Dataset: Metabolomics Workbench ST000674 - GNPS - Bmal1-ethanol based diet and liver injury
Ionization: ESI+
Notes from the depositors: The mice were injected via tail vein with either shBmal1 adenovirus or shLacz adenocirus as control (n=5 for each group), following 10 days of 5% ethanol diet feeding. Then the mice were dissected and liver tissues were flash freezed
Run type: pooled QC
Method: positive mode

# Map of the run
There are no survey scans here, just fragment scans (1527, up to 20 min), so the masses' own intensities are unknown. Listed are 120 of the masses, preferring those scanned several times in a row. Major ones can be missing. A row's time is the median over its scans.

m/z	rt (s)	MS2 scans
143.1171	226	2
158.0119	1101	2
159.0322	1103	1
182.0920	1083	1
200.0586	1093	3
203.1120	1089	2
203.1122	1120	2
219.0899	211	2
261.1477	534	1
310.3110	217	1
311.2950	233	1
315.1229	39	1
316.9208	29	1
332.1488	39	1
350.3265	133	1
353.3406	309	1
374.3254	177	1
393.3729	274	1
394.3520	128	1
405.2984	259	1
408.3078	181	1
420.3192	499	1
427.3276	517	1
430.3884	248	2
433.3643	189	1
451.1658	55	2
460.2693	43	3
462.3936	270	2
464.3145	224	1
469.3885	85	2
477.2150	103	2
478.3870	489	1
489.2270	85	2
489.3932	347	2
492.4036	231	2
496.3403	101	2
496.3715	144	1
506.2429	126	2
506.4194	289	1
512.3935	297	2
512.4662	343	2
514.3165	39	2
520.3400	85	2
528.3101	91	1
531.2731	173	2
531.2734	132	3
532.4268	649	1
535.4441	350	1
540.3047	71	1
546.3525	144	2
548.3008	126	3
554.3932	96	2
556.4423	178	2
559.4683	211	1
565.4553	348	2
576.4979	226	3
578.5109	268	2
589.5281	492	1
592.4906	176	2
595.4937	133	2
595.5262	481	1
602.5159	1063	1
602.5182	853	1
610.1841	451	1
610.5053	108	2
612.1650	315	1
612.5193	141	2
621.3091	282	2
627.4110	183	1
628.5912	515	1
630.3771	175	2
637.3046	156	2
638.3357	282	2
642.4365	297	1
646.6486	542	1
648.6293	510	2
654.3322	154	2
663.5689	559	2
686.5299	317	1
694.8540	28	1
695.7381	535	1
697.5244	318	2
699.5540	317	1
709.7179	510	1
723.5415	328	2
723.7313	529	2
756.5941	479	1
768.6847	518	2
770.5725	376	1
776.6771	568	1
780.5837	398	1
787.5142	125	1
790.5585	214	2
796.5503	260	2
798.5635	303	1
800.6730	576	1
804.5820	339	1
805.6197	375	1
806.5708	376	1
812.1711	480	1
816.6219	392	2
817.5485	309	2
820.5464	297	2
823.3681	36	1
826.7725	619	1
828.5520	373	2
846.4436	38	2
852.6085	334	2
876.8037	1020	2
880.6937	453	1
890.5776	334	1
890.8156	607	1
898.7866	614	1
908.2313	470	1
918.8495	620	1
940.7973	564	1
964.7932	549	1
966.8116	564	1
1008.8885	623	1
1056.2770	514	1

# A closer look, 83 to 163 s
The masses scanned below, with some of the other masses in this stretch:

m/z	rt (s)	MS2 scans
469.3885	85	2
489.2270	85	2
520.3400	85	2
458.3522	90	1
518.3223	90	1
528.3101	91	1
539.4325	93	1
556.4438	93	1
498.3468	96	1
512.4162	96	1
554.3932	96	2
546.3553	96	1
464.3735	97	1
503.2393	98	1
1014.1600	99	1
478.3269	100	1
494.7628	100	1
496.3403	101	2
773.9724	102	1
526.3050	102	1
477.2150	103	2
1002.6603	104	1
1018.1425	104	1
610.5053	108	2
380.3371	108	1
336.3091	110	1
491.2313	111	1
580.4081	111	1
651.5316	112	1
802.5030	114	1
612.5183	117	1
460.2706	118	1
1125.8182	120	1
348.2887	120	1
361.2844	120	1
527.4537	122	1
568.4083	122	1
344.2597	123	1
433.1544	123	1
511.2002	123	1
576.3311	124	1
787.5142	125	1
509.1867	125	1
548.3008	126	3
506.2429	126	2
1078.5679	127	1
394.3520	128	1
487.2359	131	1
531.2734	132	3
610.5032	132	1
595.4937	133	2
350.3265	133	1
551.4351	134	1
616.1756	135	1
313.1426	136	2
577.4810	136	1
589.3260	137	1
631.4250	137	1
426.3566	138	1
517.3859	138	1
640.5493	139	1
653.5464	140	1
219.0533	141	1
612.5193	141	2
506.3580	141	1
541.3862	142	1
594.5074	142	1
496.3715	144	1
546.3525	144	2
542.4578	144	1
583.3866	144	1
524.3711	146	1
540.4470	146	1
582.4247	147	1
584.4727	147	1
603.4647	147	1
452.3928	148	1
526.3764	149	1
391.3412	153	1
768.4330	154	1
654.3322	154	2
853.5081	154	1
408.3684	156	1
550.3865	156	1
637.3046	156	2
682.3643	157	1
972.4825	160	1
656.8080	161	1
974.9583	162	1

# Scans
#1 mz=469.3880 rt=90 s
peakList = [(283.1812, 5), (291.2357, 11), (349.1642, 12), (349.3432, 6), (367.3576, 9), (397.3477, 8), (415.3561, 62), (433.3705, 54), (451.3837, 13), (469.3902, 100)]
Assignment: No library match. Formula candidates: C28H53O5+ 0.58. If right, neutral C28H52O5, [M+H]+. If C28H53O5+: peaks explained: 433.3705 C28H49O3+, 415.3561 C28H47O2+, 397.3477 C28H45O+, 367.3576 C24H47O2+. Mass differences fit 3 H2O to 415.3561.

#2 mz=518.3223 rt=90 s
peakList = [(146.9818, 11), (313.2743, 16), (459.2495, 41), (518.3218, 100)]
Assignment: Tentatively the lipid LPC 16:0 (C24H50NO7P, [M+Na]+). Confidence 0.64.
Peak formulas, by exact mass:
146.9818 C2H5NaO4P+
313.2743 C19H37O3+
459.2495 C21H41NaO7P+ (loss of C3H9N)
518.3218 C24H50NNaO7P+ precursor

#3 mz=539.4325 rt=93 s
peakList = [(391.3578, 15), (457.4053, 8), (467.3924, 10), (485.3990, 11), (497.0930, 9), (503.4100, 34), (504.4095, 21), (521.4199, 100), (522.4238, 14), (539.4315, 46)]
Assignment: C32H59O6+; most likely C32H58O6 as [M+H]+. No structure assigned. Confidence 0.71.
Peak formulas, by exact mass:
391.3578 C26H47O2+ (loss of C6H12O4)
457.4053 C31H53O2+
485.3990 C32H53O3+ (loss of 3 H2O)
503.4100 C32H55O4+ (loss of 2 H2O)
521.4199 C32H57O5+ (loss of H2O)
539.4315 C32H59O6+ precursor
Chance of each structure for C32H58O6 [M+H]+:
13,20-dioxodotriacontanedioic acid, O=C(O)CCCCCCCCCCCC(=O)CCCCCCC(=O)CCCCCCCCCCCC(=O)O 0.11
not listed 0.89

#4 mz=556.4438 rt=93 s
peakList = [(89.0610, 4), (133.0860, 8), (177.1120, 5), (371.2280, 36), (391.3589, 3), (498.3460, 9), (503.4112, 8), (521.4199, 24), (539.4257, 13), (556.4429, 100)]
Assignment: [M+NH4]+ of C28H58O9; a weak lead is Octaethylene glycol monododecyl ether, CCCCCCCCCCCCOCCOCCOCCOCCOCCOCCOCCOCCO or something close to it.

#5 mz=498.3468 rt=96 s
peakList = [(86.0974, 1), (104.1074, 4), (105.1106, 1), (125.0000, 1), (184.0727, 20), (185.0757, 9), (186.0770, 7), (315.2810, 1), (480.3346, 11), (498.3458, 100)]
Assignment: Best ion formula, uncertain: C24H51NO7P+. What was isolated is the M+2 isotope of that ion. Confidence 0.80.

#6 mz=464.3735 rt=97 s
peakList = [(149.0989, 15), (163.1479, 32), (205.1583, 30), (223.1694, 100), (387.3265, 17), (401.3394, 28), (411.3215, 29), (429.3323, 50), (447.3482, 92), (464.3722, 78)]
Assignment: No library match. Formula: undetermined. Mass differences fit NH3 to 447.3482. By mass alone: 163.1479 C12H19+.

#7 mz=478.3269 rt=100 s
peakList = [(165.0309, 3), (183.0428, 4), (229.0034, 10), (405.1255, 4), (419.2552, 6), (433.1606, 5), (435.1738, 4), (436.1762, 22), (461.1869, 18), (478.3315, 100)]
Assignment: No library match. Formula: undetermined. Mass differences fit C3H9N to 419.2552.

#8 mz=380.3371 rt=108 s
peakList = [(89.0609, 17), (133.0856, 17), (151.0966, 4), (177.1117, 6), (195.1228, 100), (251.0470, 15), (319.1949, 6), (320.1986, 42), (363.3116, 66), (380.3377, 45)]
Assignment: Likely 3,6,9,12-Tetraoxatetracosan-1-ol, CCCCCCCCCCCCOCCOCCOCCOCCO or a close isomer (C20H42O5, [M+NH4]+). Confidence 0.76.
Peak formulas, by exact mass:
195.1228 C8H19O5+ (loss of C12H27N)
363.3116 C20H43O5+ (loss of NH3)
380.3377 C20H46NO5+ precursor

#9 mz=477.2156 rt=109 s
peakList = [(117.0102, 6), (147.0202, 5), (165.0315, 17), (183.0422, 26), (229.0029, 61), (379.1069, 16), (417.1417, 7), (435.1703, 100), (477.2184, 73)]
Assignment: Best ion formula, uncertain: C22H39O7P2+. Confidence 0.74. Class: Benzene and substituted derivatives.
Peak formulas, by exact mass:
147.0202 C5H8O3P+
165.0315 C5H10O4P+
229.0029 C5H11O6P2+
379.1069 C15H25O7P2+ (loss of C7H14)
435.1703 C19H33O7P2+ (loss of C3H6)
477.2184 C22H39O7P2+ precursor

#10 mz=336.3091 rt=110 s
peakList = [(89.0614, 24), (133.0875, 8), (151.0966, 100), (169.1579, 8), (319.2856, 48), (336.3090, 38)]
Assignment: [M+NH4]+ of C18H38O4; a weak lead is Triethylene Glycol Monododecyl Ether, CCCCCCCCCCCCOCCOCCOCCO or something close to it. Confidence 0.70.
Peak formulas, by exact mass:
151.0966 C6H15O4+ (loss of C12H27N)
319.2856 C18H39O4+ (loss of NH3)
336.3090 C18H42NO4+ precursor

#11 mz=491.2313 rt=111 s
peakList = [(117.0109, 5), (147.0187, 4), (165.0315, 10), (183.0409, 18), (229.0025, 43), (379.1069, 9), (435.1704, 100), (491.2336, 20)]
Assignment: Best ion formula, uncertain: C23H41O7P2+. Confidence 0.59.
Peak formulas, by exact mass:
165.0315 C5H10O4P+
229.0025 C5H11O6P2+
379.1069 C15H25O7P2+ (loss of C8H16)
435.1704 C19H33O7P2+ (loss of C4H8)
491.2336 C23H41O7P2+ precursor

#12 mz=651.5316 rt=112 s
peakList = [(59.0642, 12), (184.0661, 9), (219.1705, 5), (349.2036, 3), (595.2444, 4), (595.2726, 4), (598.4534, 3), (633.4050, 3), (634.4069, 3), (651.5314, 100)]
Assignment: The ion is C38H71N2O6+. This ion alone may not settle the call.

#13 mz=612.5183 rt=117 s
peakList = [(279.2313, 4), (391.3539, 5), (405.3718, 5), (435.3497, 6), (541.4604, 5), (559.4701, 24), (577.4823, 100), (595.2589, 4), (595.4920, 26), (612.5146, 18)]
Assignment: C36H70NO6+; most likely C36H66O6 as [M+NH4]+. No structure assigned. Confidence 0.84.
Peak formulas, by exact mass:
279.2313 C18H31O2+
405.3718 C27H49O2+
541.4604 C36H61O3+
559.4701 C36H63O4+ (loss of 2 H2O + NH3)
577.4823 C36H65O5+ (loss of H2O + NH3)
595.4920 C36H67O6+ (loss of NH3)
612.5146 C36H70NO6+ precursor

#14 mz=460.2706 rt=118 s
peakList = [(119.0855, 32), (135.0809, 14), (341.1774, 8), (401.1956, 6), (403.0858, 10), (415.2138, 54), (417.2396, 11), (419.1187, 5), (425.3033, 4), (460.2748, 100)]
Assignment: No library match. Formula: undetermined. Mass differences fit C2H7N to 415.2138. By mass alone: 135.0809 C9H11O+, 119.0855 C9H11+.

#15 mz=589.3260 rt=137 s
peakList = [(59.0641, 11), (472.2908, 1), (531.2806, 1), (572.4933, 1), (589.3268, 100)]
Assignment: Best ion formula, uncertain: C35H45N2O6+. This ion alone may not settle the call.

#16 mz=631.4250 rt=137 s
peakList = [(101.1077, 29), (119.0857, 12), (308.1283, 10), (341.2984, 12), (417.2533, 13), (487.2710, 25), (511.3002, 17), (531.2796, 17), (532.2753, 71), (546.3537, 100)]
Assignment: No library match. Formula: undetermined. By mass alone: 119.0857 C9H11+, 101.1077 C5H13N2+.

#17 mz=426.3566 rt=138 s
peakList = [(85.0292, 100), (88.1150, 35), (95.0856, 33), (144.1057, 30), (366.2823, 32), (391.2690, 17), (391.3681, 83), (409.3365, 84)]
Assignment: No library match. Formula: undetermined. By mass alone: 95.0856 C7H11+, 85.0292 C4H5O2+.

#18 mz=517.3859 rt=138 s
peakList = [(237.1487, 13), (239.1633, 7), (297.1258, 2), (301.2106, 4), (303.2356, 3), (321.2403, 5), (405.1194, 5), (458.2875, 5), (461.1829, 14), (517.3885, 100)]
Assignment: Best ion formula, uncertain: C30H54NaO5+.

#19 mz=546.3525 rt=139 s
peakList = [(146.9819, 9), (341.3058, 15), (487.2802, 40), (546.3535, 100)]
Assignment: Probably LPC 18:0, C26H54NO7P, as [M+Na]+. Confidence 0.74.
Peak formulas, by exact mass:
146.9819 C2H5NaO4P+
341.3058 C21H41O3+
487.2802 C23H45NaO7P+ (loss of C3H9N)
546.3535 C26H54NNaO7P+ precursor

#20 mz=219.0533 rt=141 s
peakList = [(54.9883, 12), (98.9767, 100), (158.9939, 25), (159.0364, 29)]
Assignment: Reads as metal adduct ion. Confidence 0.60.

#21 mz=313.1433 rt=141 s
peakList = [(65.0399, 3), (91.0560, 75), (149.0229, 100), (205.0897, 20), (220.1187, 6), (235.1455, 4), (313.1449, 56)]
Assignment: Likely Benzyl butyl phthalate, CCCCOC(=O)c1ccccc1C(=O)OCc1ccccc1 or a close isomer (C19H20O4, [M+H]+). This scan alone may not settle the call. Confidence 0.84.
Peak formulas, by exact mass:
149.0229 C8H5O3+ (loss of C11H16O)
313.1449 C19H21O4+ precursor

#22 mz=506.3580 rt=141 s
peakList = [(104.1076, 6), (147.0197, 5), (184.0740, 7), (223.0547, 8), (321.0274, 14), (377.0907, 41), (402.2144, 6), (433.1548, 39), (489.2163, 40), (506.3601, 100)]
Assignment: Best ion formula, uncertain: C26H53NO6P+. Much of the strong signal is not assigned to this ion.

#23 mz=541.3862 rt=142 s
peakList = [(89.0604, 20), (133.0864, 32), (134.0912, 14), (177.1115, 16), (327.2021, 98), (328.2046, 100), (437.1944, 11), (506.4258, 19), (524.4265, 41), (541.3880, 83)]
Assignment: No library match. Formula: undetermined. By mass alone: 133.0864 C6H13O3+, 89.0604 C4H9O2+.

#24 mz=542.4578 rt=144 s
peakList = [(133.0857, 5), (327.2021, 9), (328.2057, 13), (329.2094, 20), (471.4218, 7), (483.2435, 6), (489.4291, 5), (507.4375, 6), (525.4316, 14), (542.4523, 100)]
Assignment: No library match. Formula: undetermined. Mass differences fit NH3 to 525.4316.

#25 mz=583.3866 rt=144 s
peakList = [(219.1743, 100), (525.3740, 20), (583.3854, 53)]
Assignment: Best ion formula, uncertain: C33H51N4O5+. Confidence 0.57.
Peak formulas, by exact mass:
219.1743 C15H23O+
583.3854 C33H51N4O5+ precursor
Chance of each structure for C33H47N3O5 [M+NH4]+:
CC(C)(C)c1cc(Cn2c(=O)[nH]c(=O)n(Cc3cc(C(C)(C)C)c(O)c(C(C)(C)C)c3)c2=O)cc(C(C)(C)C)c1O 0.46
not listed 0.54

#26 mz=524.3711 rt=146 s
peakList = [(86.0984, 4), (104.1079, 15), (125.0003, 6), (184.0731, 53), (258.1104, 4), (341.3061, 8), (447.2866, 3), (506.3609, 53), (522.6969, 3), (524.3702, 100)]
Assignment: Appears at about the same time as scan 19, and together they fit one molecule, C26H54NO7P, as [M+Na]+ there and [M+H]+ here. Fragments are those of a lysophosphatidylcholine. Mass fits LPC 18:0, C26H54NO7P, as [M+H]+.
Peak formulas, by exact mass:
104.1079 C5H14NO+
125.0003 C2H6O4P+
184.0731 C5H15NO4P+
258.1104 C8H21NO6P+
341.3061 C21H41O3+ (loss of C5H14NO4P)
447.2866 C23H44O6P+
506.3609 C26H53NO6P+ (loss of H2O)
524.3702 C26H55NO7P+ precursor

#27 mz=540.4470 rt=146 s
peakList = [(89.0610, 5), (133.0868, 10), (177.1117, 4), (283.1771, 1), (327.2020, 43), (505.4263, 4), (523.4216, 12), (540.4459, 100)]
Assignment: C28H62NO8+; most likely C28H58O8 as [M+NH4]+. No structure assigned. Confidence 0.87.
Peak formulas, by exact mass:
327.2020 C14H31O8+
523.4216 C28H59O8+ (loss of NH3)
540.4459 C28H62NO8+ precursor
Chance of each structure for C28H58O8 [M+NH4]+:
CCCCCCCCCCCCCCOCCOCCOCCOCCOCCOCCOCCO 0.26
CCCCCCCCCCCCC(C)OCCOCCOCCOCCOCCOCCOCCO (in silico) 0.06
not listed 0.68

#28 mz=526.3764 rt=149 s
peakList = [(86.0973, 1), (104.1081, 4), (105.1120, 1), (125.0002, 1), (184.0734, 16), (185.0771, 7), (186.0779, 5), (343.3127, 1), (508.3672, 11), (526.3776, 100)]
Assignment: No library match. Formula: undetermined. Mass differences fit H2O to 508.3672. By mass alone: 104.1081 C5H14NO+.

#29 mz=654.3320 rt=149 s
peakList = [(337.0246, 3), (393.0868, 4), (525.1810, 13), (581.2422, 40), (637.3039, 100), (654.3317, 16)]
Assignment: [M+NH4]+ of C33H50O8P2; best candidate, uncertain: CC(C)(C)c1ccc(OP2(=O)OCC3(CO2)COP(=O)(Oc2ccc(C(C)(C)C)cc2C(C)(C)C)OC3)c(C(C)(C)C)c1. Confidence 0.63.
Peak formulas, by exact mass:
525.1810 C25H35O8P2+ (loss of C8H19N)
581.2422 C29H43O8P2+ (loss of C4H11N)
637.3039 C33H51O8P2+ (loss of NH3)
654.3317 C33H54NO8P2+ precursor
Chance of each structure for C33H50O8P2 [M+NH4]+:
CC(C)(C)c1ccc(OP2(=O)OCC3(CO2)COP(=O)(Oc2ccc(C(C)(C)C)cc2C(C)(C)C)OC3)c(C(C)(C)C)c1 0.63
not listed 0.37

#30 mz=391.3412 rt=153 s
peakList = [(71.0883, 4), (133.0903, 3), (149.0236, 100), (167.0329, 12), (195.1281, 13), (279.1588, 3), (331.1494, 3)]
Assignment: The ion is C22H47O5+. This ion alone may not settle the call.

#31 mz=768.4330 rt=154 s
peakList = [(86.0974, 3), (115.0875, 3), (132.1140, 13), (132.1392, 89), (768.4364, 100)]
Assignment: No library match. Formula: undetermined. By mass alone: 132.1392 C7H18NO+, 132.1140 C5H14N3O+.

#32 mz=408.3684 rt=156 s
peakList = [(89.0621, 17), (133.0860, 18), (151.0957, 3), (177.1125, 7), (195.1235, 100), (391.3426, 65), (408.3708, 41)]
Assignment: [M+NH4]+ of C22H46O5; a weak lead is 2-[2-[2-(2-tetradecoxyethoxy)ethoxy]ethoxy]ethanol, CCCCCCCCCCCCCCOCCOCCOCCOCCO or something close to it. Confidence 0.51.
Peak formulas, by exact mass:
195.1235 C8H19O5+
391.3426 C22H47O5+ (loss of NH3)
408.3708 C22H50NO5+ precursor

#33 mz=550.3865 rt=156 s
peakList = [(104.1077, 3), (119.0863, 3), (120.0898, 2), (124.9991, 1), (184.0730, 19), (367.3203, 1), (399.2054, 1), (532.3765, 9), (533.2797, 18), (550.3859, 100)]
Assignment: Fragments are those of a lysophosphatidylcholine. Mass fits LPC 20:1, C28H56NO7P, as [M+H]+. Double-bond position and branching are not determined.
Peak formulas, by exact mass:
104.1077 C5H14NO+
119.0863 C9H11+
124.9991 C2H6O4P+
184.0730 C5H15NO4P+
367.3203 C23H43O3+ (loss of C5H14NO4P)
532.3765 C28H55NO6P+ (loss of H2O)
550.3859 C28H57NO7P+ precursor

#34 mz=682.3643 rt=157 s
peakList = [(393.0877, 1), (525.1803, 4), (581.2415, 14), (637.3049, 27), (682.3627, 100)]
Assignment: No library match. Formula candidates: C35H56NO10S+ 0.08.

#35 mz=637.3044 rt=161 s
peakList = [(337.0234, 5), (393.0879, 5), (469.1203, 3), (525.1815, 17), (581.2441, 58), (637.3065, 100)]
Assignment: This mass peaks at the same time as that of scan 29, and together they fit one molecule, C33H50O8P2, as [M+NH4]+ there and [M+H]+ here. The ion is then C33H51O8P2+.
Peak formulas, by exact mass:
337.0234 C11H15O8P2+
393.0879 C15H23O8P2+
469.1203 C21H27O8P2+ (loss of C12H24)
525.1815 C25H35O8P2+ (loss of C8H16)
581.2441 C29H43O8P2+ (loss of C4H8)
637.3065 C33H51O8P2+ precursor

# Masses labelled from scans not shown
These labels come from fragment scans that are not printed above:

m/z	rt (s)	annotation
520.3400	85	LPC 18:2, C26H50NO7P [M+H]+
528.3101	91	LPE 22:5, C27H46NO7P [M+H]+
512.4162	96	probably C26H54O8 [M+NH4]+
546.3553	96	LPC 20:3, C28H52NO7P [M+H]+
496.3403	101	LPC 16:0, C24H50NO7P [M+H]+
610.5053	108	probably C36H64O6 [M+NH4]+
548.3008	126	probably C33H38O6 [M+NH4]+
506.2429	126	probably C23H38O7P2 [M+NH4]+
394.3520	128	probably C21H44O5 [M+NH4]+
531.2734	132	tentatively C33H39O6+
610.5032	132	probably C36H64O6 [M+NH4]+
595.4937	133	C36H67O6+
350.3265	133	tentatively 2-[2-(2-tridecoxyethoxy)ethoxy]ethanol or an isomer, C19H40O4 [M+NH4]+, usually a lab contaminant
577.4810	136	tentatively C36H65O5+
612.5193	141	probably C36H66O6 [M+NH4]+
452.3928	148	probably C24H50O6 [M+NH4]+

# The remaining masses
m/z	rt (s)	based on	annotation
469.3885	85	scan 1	no label
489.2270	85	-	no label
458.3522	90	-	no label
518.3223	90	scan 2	tentatively LPC 16:0, C24H50NO7P [M+Na]+
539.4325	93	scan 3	probably C32H58O6 [M+H]+
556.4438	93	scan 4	tentatively Octaethylene glycol monododecyl ether or an isomer, C28H58O9 [M+NH4]+, usually a lab contaminant
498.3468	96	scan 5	perhaps an isotope peak of C24H51NO7P+
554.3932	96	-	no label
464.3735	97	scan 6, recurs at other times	no label (perhaps background, or a peak's tail)
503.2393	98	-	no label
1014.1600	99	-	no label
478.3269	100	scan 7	no label
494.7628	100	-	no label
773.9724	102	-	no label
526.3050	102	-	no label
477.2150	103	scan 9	tentatively C22H39O7P2+
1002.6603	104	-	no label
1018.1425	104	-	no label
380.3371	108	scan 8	likely 3,6,9,12-Tetraoxatetracosan-1-ol or an isomer, C20H42O5 [M+NH4]+, usually a lab contaminant
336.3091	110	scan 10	tentatively Triethylene Glycol Monododecyl Ether or an isomer, C18H38O4 [M+NH4]+, usually a lab contaminant
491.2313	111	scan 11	tentatively C23H41O7P2+
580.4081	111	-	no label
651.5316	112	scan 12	probably C38H71N2O6+
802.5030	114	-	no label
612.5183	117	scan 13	probably C36H66O6 [M+NH4]+
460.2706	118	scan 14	no label
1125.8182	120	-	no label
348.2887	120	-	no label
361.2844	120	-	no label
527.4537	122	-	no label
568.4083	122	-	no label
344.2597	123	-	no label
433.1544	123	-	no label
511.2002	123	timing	probably [M+Na]+ of the molecule that gives 506.2429 (C23H38O7P2)
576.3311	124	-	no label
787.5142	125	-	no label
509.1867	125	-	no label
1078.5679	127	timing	probably [2M+NH4]+ of the molecule that gives 548.3008 (C33H38O6)
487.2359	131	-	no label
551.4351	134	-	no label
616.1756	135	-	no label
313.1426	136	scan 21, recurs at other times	likely Benzyl butyl phthalate or an isomer, C19H20O4 [M+H]+, usually a lab contaminant (perhaps background, or a peak's tail)
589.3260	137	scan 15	tentatively C35H45N2O6+
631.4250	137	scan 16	no label
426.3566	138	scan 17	no label
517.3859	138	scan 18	tentatively C30H54NaO5+
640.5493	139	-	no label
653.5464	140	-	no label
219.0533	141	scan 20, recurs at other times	probably a metal adduct ion (perhaps background, or a peak's tail)
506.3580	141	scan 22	tentatively C26H53NO6P+ (the spectrum may be mixed)
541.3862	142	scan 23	no label
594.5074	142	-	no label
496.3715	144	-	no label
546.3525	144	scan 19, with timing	probably [M+Na]+ of the molecule that gives 524.3711 (LPC 18:0)
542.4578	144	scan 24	no label
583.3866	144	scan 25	tentatively C33H51N4O5+
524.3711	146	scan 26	LPC 18:0, C26H54NO7P [M+H]+
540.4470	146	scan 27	probably C28H58O8 [M+NH4]+
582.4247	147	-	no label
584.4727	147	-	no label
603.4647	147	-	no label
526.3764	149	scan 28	no label
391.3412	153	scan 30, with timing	probably [M+H]+ of the molecule that gives 408.3684 (C22H46O5), usually a lab contaminant
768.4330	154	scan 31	no label
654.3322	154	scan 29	tentatively CC(C)(C)c1ccc(OP2(=O)OCC3(CO2)COP(=O)(Oc2ccc(C(C)(C)C)cc2C(C)(C)C)OC3)c(C(C)(C)C)c1, C33H50O8P2 [M+NH4]+, usually a lab contaminant
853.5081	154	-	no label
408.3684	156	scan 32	tentatively 2-[2-[2-(2-tetradecoxyethoxy)ethoxy]ethoxy]ethanol or an isomer, C22H46O5 [M+NH4]+, usually a lab contaminant
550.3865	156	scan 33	LPC 20:1, C28H56NO7P [M+H]+
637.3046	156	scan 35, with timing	probably [M+H]+ of the molecule that gives 654.3322 (C33H50O8P2), usually a lab contaminant
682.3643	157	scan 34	no label
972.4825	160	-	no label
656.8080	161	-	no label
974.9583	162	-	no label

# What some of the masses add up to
- At 126 s, 2 masses probably come from one molecule, C33H38O6: 548.3008 [M+NH4]+ and 1078.5679 [2M+NH4]+.
- At 126 s, 2 masses probably come from one molecule, C23H38O7P2: 506.2429 [M+NH4]+ and 511.2002 [M+Na]+.
- At 146 s, 2 masses probably come from one molecule, LPC 18:0 (C26H54NO7P): 524.3711 [M+H]+ and 546.3525 [M+Na]+.
- At 154 s, 2 masses probably come from one molecule, tentatively CC(C)(C)c1ccc(OP2(=O)OCC3(CO2)COP(=O)(Oc2ccc(C(C)(C)C)cc2C(C)(C)C)OC3)c(C(C)(C)C)c1 (C33H50O8P2), usually a lab contaminant: 654.3322 [M+NH4]+ and 637.3046 [M+H]+.
- At 156 s, 2 masses probably come from one molecule, tentatively 2-[2-[2-(2-tetradecoxyethoxy)ethoxy]ethoxy]ethanol or an isomer (C22H46O5), usually a lab contaminant: 408.3684 [M+NH4]+ and 391.3412 [M+H]+.